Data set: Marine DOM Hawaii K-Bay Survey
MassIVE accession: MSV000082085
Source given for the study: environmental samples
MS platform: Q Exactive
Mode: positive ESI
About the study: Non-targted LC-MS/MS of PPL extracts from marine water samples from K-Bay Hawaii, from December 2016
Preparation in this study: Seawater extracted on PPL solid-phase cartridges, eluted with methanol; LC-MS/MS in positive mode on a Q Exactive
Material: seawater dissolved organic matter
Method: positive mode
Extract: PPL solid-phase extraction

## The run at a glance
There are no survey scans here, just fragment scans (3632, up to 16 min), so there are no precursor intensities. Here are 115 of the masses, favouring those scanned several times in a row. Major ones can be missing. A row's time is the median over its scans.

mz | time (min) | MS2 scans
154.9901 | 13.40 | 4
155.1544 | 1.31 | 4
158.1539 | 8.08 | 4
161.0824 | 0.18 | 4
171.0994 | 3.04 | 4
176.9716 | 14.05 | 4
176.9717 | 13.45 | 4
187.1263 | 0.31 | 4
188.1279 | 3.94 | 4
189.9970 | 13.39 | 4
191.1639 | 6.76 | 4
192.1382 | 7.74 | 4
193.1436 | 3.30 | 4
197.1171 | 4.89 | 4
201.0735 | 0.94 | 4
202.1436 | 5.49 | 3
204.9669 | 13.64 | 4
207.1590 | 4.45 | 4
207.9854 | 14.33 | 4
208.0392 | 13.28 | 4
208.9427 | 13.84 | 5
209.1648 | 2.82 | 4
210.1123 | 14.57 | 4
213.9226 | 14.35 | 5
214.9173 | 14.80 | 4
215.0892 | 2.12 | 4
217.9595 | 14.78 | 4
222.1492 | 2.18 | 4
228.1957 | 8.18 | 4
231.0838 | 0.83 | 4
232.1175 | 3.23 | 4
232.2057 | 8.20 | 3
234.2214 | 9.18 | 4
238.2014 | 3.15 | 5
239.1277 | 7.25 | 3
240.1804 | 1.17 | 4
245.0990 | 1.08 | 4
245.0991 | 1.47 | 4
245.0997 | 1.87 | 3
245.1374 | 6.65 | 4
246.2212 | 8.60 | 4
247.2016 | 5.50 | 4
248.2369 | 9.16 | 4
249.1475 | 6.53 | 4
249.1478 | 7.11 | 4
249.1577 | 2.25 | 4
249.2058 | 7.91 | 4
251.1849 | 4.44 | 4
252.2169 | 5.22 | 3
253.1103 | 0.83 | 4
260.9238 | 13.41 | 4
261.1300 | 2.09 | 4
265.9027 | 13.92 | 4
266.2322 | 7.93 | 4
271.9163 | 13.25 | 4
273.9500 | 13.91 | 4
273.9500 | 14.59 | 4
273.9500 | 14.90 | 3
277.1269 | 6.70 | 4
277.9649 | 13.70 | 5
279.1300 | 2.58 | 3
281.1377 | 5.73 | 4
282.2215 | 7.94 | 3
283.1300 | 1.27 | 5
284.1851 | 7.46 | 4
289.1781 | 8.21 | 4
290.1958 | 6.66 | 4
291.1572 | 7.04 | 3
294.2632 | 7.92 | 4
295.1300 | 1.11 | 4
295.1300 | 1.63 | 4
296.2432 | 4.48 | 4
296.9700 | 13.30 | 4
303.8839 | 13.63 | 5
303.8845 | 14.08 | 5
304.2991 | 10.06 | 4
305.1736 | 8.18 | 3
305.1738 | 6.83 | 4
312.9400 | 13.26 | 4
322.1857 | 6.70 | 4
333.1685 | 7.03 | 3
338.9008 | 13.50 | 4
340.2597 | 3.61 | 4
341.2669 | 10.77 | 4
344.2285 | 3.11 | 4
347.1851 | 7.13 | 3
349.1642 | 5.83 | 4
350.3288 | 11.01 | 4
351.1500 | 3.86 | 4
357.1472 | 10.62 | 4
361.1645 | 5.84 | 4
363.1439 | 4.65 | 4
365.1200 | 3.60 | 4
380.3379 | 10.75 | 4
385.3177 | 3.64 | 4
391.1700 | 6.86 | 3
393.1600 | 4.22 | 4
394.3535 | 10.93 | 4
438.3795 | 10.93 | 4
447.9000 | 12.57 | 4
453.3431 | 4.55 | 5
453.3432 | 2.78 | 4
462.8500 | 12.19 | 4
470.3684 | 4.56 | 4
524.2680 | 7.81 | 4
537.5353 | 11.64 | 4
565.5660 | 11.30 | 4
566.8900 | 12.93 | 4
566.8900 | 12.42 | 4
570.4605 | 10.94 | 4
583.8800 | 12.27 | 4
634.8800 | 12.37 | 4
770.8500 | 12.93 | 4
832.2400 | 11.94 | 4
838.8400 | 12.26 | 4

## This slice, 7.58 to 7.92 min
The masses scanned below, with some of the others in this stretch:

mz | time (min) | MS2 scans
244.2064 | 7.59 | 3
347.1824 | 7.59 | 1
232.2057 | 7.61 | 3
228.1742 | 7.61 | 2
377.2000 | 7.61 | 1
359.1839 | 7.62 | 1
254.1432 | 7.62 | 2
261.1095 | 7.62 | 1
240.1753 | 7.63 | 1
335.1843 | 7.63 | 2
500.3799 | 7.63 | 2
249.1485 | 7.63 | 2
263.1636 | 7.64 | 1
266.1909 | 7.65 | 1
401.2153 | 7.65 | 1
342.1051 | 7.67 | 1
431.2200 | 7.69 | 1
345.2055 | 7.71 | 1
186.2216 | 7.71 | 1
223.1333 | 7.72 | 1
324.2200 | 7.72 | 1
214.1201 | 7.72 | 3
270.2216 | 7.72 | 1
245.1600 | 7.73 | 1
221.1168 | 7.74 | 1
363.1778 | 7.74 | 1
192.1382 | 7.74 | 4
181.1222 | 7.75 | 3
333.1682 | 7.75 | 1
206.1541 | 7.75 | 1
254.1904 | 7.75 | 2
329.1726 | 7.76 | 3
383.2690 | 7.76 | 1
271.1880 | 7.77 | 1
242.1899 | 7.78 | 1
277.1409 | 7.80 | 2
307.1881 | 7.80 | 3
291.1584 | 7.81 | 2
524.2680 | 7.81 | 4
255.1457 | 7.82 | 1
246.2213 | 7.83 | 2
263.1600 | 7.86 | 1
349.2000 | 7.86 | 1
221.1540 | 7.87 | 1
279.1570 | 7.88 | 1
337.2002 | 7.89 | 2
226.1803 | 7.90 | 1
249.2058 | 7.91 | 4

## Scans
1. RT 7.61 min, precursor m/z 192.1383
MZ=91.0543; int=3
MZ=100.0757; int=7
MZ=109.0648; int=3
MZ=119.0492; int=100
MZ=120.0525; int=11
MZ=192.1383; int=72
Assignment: [M+H]+ of DEET (C12H17NO); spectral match. CCN(CC)C(=O)c1cccc(C)c1

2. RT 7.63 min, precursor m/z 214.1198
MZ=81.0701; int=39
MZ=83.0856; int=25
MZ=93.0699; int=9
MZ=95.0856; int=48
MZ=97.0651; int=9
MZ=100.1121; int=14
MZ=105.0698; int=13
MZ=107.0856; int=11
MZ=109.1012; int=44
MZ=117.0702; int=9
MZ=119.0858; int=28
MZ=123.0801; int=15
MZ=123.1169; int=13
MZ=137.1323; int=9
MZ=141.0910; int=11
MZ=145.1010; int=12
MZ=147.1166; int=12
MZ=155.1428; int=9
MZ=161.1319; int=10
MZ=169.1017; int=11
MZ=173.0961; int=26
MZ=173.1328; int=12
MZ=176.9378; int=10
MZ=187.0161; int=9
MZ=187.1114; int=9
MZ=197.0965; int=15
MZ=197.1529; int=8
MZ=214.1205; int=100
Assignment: Elutes with scan 1, and together they fit one molecule, C12H17NO, as [M+H]+ there and [M+Na]+ here. The ion is then C12H17NNaO+.

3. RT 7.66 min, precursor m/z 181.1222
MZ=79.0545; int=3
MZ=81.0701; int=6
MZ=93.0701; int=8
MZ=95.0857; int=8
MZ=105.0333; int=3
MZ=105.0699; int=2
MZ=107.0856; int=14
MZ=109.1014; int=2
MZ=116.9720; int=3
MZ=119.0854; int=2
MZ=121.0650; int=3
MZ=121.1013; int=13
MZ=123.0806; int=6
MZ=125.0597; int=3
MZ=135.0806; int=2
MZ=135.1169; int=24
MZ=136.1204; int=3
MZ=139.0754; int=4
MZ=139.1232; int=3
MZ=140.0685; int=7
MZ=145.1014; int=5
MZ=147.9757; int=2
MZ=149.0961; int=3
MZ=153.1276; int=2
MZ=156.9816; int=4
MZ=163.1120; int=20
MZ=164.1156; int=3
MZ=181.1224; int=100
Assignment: Ion formula C11H17O2+; adduct and structure open. (p = 1.00)

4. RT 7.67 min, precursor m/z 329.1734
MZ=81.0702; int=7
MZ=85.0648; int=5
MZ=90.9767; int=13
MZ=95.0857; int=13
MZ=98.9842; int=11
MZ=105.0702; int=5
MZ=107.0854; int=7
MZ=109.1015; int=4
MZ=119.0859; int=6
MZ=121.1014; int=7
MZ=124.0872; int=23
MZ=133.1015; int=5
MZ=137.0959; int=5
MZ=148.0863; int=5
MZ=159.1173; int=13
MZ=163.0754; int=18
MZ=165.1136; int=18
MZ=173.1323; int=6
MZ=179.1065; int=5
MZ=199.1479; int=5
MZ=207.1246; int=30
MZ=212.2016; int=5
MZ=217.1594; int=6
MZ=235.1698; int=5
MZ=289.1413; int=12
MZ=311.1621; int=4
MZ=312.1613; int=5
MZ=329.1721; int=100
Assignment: Mass differences fit H2O to 311.1621. Low-mass fragments fit 159.1173 C12H15+, 121.1014 C9H13+, 107.0854 C8H11+, 95.0857 C7H11+, 81.0702 C6H9+.

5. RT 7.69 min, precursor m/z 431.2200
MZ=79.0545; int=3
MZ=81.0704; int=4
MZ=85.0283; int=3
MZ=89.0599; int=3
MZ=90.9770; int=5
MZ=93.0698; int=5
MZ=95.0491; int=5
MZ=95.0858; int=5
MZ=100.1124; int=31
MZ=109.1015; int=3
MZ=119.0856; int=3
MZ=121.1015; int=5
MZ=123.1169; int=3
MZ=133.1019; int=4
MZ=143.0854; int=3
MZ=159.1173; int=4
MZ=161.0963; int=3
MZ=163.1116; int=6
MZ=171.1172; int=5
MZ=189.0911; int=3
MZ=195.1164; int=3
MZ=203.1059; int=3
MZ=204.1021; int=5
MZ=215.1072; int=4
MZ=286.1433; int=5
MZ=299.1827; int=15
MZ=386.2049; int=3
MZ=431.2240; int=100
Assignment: Low-mass fragments fit 171.1172 C13H15+, 121.1015 C9H13+, 100.1124 C6H14N+, 95.0858 C7H11+, 93.0698 C7H9+.

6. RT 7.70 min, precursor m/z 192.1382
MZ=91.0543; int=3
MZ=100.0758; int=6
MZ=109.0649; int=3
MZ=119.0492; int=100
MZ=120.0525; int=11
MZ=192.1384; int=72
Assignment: Putatively DEET (C12H17NO, [M+H]+): CCN(CC)C(=O)c1cccc(C)c1. Class: Benzenoids > Benzene and substituted derivatives.

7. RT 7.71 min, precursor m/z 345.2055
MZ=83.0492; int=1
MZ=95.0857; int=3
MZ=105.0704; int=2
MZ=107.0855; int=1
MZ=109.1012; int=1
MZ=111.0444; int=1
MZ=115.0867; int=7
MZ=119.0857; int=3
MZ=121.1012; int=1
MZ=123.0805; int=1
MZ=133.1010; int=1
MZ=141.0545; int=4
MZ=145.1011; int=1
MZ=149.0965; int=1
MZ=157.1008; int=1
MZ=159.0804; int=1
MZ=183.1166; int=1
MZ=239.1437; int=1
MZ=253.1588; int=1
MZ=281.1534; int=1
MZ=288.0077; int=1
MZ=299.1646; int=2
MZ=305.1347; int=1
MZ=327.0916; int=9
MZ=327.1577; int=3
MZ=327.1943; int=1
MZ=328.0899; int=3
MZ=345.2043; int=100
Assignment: Mass differences fit H2O to 327.1943, C2H6O to 299.1646. Ion formula C21H29O4+; adduct and structure open. (p = 0.93)

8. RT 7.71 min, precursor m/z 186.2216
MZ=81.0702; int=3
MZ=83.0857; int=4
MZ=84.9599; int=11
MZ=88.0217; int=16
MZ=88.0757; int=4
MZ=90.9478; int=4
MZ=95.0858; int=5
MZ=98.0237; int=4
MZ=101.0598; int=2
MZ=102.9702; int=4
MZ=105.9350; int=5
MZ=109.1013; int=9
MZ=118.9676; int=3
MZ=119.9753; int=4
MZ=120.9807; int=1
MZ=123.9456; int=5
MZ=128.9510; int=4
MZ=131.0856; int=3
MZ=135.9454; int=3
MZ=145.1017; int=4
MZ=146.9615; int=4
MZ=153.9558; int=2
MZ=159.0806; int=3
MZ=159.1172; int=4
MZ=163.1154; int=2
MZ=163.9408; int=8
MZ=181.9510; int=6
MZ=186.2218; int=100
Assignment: Best ion formula, uncertain: C12H28N+. The call may need more than this one scan.

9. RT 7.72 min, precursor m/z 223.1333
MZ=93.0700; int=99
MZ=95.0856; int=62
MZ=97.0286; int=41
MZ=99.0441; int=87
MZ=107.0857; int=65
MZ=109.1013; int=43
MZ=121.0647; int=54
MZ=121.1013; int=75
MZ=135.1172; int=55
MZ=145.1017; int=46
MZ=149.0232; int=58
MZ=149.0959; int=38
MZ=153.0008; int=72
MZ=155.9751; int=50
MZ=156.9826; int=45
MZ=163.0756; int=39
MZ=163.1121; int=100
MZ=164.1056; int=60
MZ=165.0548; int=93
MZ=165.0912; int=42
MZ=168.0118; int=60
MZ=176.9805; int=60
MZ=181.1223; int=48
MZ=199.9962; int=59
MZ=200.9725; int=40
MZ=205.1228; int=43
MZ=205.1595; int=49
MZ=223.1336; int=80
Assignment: Ion formula C13H19O3+; adduct and structure open. (p = 1.00)

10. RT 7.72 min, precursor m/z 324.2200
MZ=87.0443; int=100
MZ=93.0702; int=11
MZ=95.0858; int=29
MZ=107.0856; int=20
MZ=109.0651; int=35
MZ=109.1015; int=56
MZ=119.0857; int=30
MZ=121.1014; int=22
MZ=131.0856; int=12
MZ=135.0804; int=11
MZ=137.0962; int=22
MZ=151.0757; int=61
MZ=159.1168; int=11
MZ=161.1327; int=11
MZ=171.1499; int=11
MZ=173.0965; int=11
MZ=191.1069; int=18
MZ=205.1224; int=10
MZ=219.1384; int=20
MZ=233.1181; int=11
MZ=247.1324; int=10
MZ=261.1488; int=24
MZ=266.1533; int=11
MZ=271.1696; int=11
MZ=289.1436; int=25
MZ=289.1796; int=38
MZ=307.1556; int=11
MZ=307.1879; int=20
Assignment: Low-mass fragments fit 121.1014 C9H13+, 119.0857 C9H11+, 109.1015 C8H13+, 95.0858 C7H11+, 87.0443 C4H7O2+. Ranked ion formulas (unconfirmed): C15H34NO4S+ 0.10.

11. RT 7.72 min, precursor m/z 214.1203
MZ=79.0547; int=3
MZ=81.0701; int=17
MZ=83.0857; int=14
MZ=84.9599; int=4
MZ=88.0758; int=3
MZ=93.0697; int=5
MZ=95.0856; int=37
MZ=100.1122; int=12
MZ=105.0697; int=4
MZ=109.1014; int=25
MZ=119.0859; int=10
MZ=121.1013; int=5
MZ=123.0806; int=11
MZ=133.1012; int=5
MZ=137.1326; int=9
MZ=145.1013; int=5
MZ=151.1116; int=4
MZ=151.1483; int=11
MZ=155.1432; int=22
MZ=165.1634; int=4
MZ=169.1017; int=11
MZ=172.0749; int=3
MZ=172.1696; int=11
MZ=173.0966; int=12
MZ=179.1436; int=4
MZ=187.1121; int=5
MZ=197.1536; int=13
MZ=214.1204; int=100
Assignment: Appears at about the same time as scan 1, and together they fit one molecule, C12H17NO, as [M+H]+ there and [M+Na]+ here. So this ion is probably C12H17NNaO+.

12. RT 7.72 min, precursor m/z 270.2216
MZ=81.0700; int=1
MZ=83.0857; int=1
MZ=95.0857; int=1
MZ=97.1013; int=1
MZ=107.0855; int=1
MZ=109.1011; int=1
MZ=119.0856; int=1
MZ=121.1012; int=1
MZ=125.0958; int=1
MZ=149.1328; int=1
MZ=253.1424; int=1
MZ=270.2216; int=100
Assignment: Best ion formula, uncertain: C19H28N+. (p = 0.73)

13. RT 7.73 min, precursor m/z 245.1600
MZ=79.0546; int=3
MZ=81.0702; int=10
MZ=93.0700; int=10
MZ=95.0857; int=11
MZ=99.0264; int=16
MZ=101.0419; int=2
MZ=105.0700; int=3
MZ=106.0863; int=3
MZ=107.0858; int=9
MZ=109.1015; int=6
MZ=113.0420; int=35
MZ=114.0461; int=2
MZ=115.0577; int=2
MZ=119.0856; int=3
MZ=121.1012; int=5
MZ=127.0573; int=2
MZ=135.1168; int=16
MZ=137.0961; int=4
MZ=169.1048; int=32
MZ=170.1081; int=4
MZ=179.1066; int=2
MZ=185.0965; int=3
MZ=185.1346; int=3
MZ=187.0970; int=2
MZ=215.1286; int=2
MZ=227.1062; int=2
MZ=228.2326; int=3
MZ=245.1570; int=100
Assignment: Low-mass fragments fit 106.0863 C4H12NO2+.

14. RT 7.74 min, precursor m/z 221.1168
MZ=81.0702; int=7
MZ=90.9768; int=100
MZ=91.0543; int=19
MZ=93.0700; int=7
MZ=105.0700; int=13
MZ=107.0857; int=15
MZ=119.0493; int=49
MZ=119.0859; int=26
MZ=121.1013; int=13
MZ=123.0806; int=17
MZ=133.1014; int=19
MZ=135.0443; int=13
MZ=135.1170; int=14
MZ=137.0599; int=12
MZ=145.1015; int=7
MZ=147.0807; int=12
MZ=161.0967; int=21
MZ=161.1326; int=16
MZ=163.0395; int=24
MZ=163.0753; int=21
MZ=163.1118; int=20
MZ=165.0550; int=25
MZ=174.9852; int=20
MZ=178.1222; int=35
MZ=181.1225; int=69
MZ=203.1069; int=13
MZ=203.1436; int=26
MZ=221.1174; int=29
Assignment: Mass differences fit H2O to 203.1069, C4H8 to 165.0550, C2H4O2 to 161.0967, C3H2O3 to 135.1170. Ion formula C13H17O3+; adduct and structure open. A better scan would help confirm this. (p = 0.92)

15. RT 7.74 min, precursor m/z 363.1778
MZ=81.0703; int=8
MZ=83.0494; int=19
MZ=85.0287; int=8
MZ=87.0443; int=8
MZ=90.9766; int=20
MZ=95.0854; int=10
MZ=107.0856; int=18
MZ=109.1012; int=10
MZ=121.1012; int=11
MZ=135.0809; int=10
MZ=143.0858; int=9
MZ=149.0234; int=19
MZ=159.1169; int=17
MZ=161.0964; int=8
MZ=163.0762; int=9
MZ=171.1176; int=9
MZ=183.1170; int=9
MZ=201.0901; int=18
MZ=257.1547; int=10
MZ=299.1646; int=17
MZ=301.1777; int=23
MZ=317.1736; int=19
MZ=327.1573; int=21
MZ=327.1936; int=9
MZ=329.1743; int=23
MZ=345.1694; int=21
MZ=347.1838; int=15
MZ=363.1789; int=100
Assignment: Mass differences fit H2O to 345.1694, 2 H2O to 327.1573, CH2O2 to 317.1736. Best ion formula, uncertain: C20H27O6+. (p = 0.58)

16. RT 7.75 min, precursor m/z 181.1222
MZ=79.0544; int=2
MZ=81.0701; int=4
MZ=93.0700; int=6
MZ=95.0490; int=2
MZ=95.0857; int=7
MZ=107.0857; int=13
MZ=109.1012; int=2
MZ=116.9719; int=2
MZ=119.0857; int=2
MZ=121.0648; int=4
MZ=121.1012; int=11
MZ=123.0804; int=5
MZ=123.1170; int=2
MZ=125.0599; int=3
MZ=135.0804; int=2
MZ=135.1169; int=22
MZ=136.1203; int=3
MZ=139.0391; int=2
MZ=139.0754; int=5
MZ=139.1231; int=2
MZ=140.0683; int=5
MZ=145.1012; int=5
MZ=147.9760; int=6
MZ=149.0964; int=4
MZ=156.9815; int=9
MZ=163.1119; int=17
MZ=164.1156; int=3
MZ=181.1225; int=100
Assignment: Mass differences fit H2O to 163.1119, 2 H2O to 145.1012, CH2O2 to 135.1169, C2H4O2 to 121.1012. [M+H]+ of C11H16O2, probably Dihydroactinidiolide, CC1(C)CCCC2(C)OC(=O)C=C12. (p = 0.80).
Possible structures for C11H16O2 [M+H]+ (probability): 0.80 Dihydroactinidiolide, CC1(C)CCCC2(C)OC(=O)C=C12 | 0.20 other

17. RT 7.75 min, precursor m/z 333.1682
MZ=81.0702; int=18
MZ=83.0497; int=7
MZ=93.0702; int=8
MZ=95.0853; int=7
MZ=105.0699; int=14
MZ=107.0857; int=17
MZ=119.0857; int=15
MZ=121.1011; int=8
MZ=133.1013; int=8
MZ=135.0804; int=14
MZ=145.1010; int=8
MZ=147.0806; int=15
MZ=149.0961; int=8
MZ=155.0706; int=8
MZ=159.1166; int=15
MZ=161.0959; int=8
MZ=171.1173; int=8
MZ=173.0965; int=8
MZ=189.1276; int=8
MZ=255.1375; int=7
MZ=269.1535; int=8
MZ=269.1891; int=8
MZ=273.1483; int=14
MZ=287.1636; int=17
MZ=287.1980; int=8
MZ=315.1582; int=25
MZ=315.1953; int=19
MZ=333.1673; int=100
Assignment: Mass differences fit H2O to 315.1582, CH2O2 to 287.1636, C2H4O2 to 273.1483, CH2O2 + H2O to 269.1535. Best ion formula, uncertain: C19H25O5+. (p = 0.84)

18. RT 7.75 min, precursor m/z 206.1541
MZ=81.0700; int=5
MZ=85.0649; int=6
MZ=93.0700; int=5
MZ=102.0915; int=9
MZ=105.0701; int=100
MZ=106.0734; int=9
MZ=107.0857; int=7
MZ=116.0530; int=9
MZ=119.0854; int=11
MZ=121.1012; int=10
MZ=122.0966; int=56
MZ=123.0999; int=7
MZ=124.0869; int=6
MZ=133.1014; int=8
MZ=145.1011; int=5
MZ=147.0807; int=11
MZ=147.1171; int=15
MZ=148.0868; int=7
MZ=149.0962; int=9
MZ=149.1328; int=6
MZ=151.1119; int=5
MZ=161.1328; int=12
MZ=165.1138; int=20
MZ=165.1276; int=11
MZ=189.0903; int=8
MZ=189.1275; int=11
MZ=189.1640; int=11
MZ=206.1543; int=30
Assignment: Likely formula C13H19NO ([M+H]+, ion C13H20NO+). (p = 0.99)

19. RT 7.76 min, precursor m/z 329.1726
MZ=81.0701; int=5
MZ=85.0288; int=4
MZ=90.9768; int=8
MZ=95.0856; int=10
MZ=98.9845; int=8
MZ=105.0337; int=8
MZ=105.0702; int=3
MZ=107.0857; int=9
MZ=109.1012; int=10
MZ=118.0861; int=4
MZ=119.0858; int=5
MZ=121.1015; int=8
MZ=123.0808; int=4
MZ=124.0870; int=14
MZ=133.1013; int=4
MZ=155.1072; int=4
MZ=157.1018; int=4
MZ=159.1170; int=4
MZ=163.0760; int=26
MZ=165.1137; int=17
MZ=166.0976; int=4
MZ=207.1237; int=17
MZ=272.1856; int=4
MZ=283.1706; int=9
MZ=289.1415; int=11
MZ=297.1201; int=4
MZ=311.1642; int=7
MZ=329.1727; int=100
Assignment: Low-mass fragments fit 121.1015 C9H13+, 119.0858 C9H11+, 109.1012 C8H13+, 107.0857 C8H11+, 95.0856 C7H11+.

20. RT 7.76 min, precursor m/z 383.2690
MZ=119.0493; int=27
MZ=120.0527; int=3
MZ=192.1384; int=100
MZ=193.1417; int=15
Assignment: Comes out with scan 1, and the two masses fit one molecule, C12H17NO, as [M+H]+ there and [2M+H]+ here. So this ion is probably C24H35N2O2+.

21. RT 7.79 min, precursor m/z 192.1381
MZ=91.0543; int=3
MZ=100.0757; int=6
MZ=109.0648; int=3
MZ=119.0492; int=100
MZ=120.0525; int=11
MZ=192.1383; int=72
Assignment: C12H17NO, seen as [M+H]+. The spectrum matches DEET, CCN(CC)C(=O)c1cccc(C)c1 (MSI level 2). Belongs to Benzenoids > Benzene and substituted derivatives.

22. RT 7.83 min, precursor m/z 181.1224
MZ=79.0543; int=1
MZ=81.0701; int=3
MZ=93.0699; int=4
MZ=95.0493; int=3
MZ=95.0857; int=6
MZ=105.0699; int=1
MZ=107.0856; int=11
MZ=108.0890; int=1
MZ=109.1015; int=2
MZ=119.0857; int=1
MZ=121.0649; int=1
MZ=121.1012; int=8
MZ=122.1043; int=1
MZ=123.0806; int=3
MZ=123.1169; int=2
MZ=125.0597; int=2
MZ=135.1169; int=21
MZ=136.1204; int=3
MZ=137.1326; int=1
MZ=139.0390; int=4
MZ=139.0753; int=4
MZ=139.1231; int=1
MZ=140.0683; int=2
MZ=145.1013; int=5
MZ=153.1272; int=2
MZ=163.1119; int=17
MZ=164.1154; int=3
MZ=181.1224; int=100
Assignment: Level 3: C11H16O2 | [M+H]+ | Dihydroactinidiolide or isomer | CC1(C)CCCC2(C)OC(=O)C=C12. (Organoheterocyclic compounds > Benzofurans)

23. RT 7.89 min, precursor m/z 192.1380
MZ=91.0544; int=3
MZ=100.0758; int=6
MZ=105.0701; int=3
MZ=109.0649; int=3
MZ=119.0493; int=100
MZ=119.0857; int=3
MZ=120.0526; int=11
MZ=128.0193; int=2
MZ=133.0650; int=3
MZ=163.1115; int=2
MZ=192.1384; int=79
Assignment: Ion formula C12H18NO+; adduct and structure open. (p = 1.00) Likely class: Benzene and substituted derivatives.

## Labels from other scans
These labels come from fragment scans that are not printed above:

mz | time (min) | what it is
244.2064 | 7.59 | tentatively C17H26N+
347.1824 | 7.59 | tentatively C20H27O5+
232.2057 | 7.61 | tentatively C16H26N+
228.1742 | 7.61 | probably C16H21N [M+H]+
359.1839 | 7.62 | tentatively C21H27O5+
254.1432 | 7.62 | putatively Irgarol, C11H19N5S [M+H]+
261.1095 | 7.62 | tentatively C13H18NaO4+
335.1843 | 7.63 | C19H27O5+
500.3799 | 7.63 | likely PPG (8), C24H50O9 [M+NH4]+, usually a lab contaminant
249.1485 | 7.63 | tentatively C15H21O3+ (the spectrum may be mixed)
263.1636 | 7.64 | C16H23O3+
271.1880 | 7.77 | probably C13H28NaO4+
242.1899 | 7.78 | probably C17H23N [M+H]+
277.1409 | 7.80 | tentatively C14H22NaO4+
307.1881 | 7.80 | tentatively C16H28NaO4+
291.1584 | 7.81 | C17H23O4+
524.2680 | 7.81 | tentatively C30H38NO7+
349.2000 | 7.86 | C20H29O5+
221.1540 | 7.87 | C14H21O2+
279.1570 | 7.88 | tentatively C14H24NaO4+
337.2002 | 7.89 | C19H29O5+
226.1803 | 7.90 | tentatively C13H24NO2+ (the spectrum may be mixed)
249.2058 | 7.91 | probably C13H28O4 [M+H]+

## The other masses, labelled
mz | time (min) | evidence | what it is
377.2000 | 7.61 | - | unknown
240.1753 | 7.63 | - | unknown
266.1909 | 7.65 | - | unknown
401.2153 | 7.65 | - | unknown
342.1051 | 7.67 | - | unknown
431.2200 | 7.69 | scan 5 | unknown
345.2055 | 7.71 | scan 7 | C21H29O4+
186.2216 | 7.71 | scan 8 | tentatively C12H28N+
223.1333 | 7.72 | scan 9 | C13H19O3+
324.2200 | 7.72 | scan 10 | unknown
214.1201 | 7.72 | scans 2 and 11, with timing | probably [M+Na]+ of the molecule that gives 192.1382 (putatively DEET)
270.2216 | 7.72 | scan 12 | tentatively C19H28N+
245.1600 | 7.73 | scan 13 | unknown
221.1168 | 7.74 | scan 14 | probably C13H17O3+
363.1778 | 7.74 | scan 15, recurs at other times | tentatively C20H27O6+ (perhaps background, or a peak's tail)
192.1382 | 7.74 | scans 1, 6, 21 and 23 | putatively DEET, C12H17NO [M+H]+
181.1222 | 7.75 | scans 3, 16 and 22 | likely Dihydroactinidiolide, C11H16O2 [M+H]+
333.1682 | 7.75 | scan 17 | tentatively C19H25O5+
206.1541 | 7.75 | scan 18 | probably C13H19NO [M+H]+
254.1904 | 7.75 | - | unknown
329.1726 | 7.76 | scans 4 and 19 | unknown
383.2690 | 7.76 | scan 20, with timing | probably [2M+H]+ of the molecule that gives 192.1382 (putatively DEET)
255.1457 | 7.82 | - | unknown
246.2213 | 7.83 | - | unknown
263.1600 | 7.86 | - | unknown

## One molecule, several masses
- At 7.74 min, 3 masses probably come from one molecule, putatively DEET (C12H17NO): 192.1382 [M+H]+, 214.1201 [M+Na]+ and 383.2690 [2M+H]+.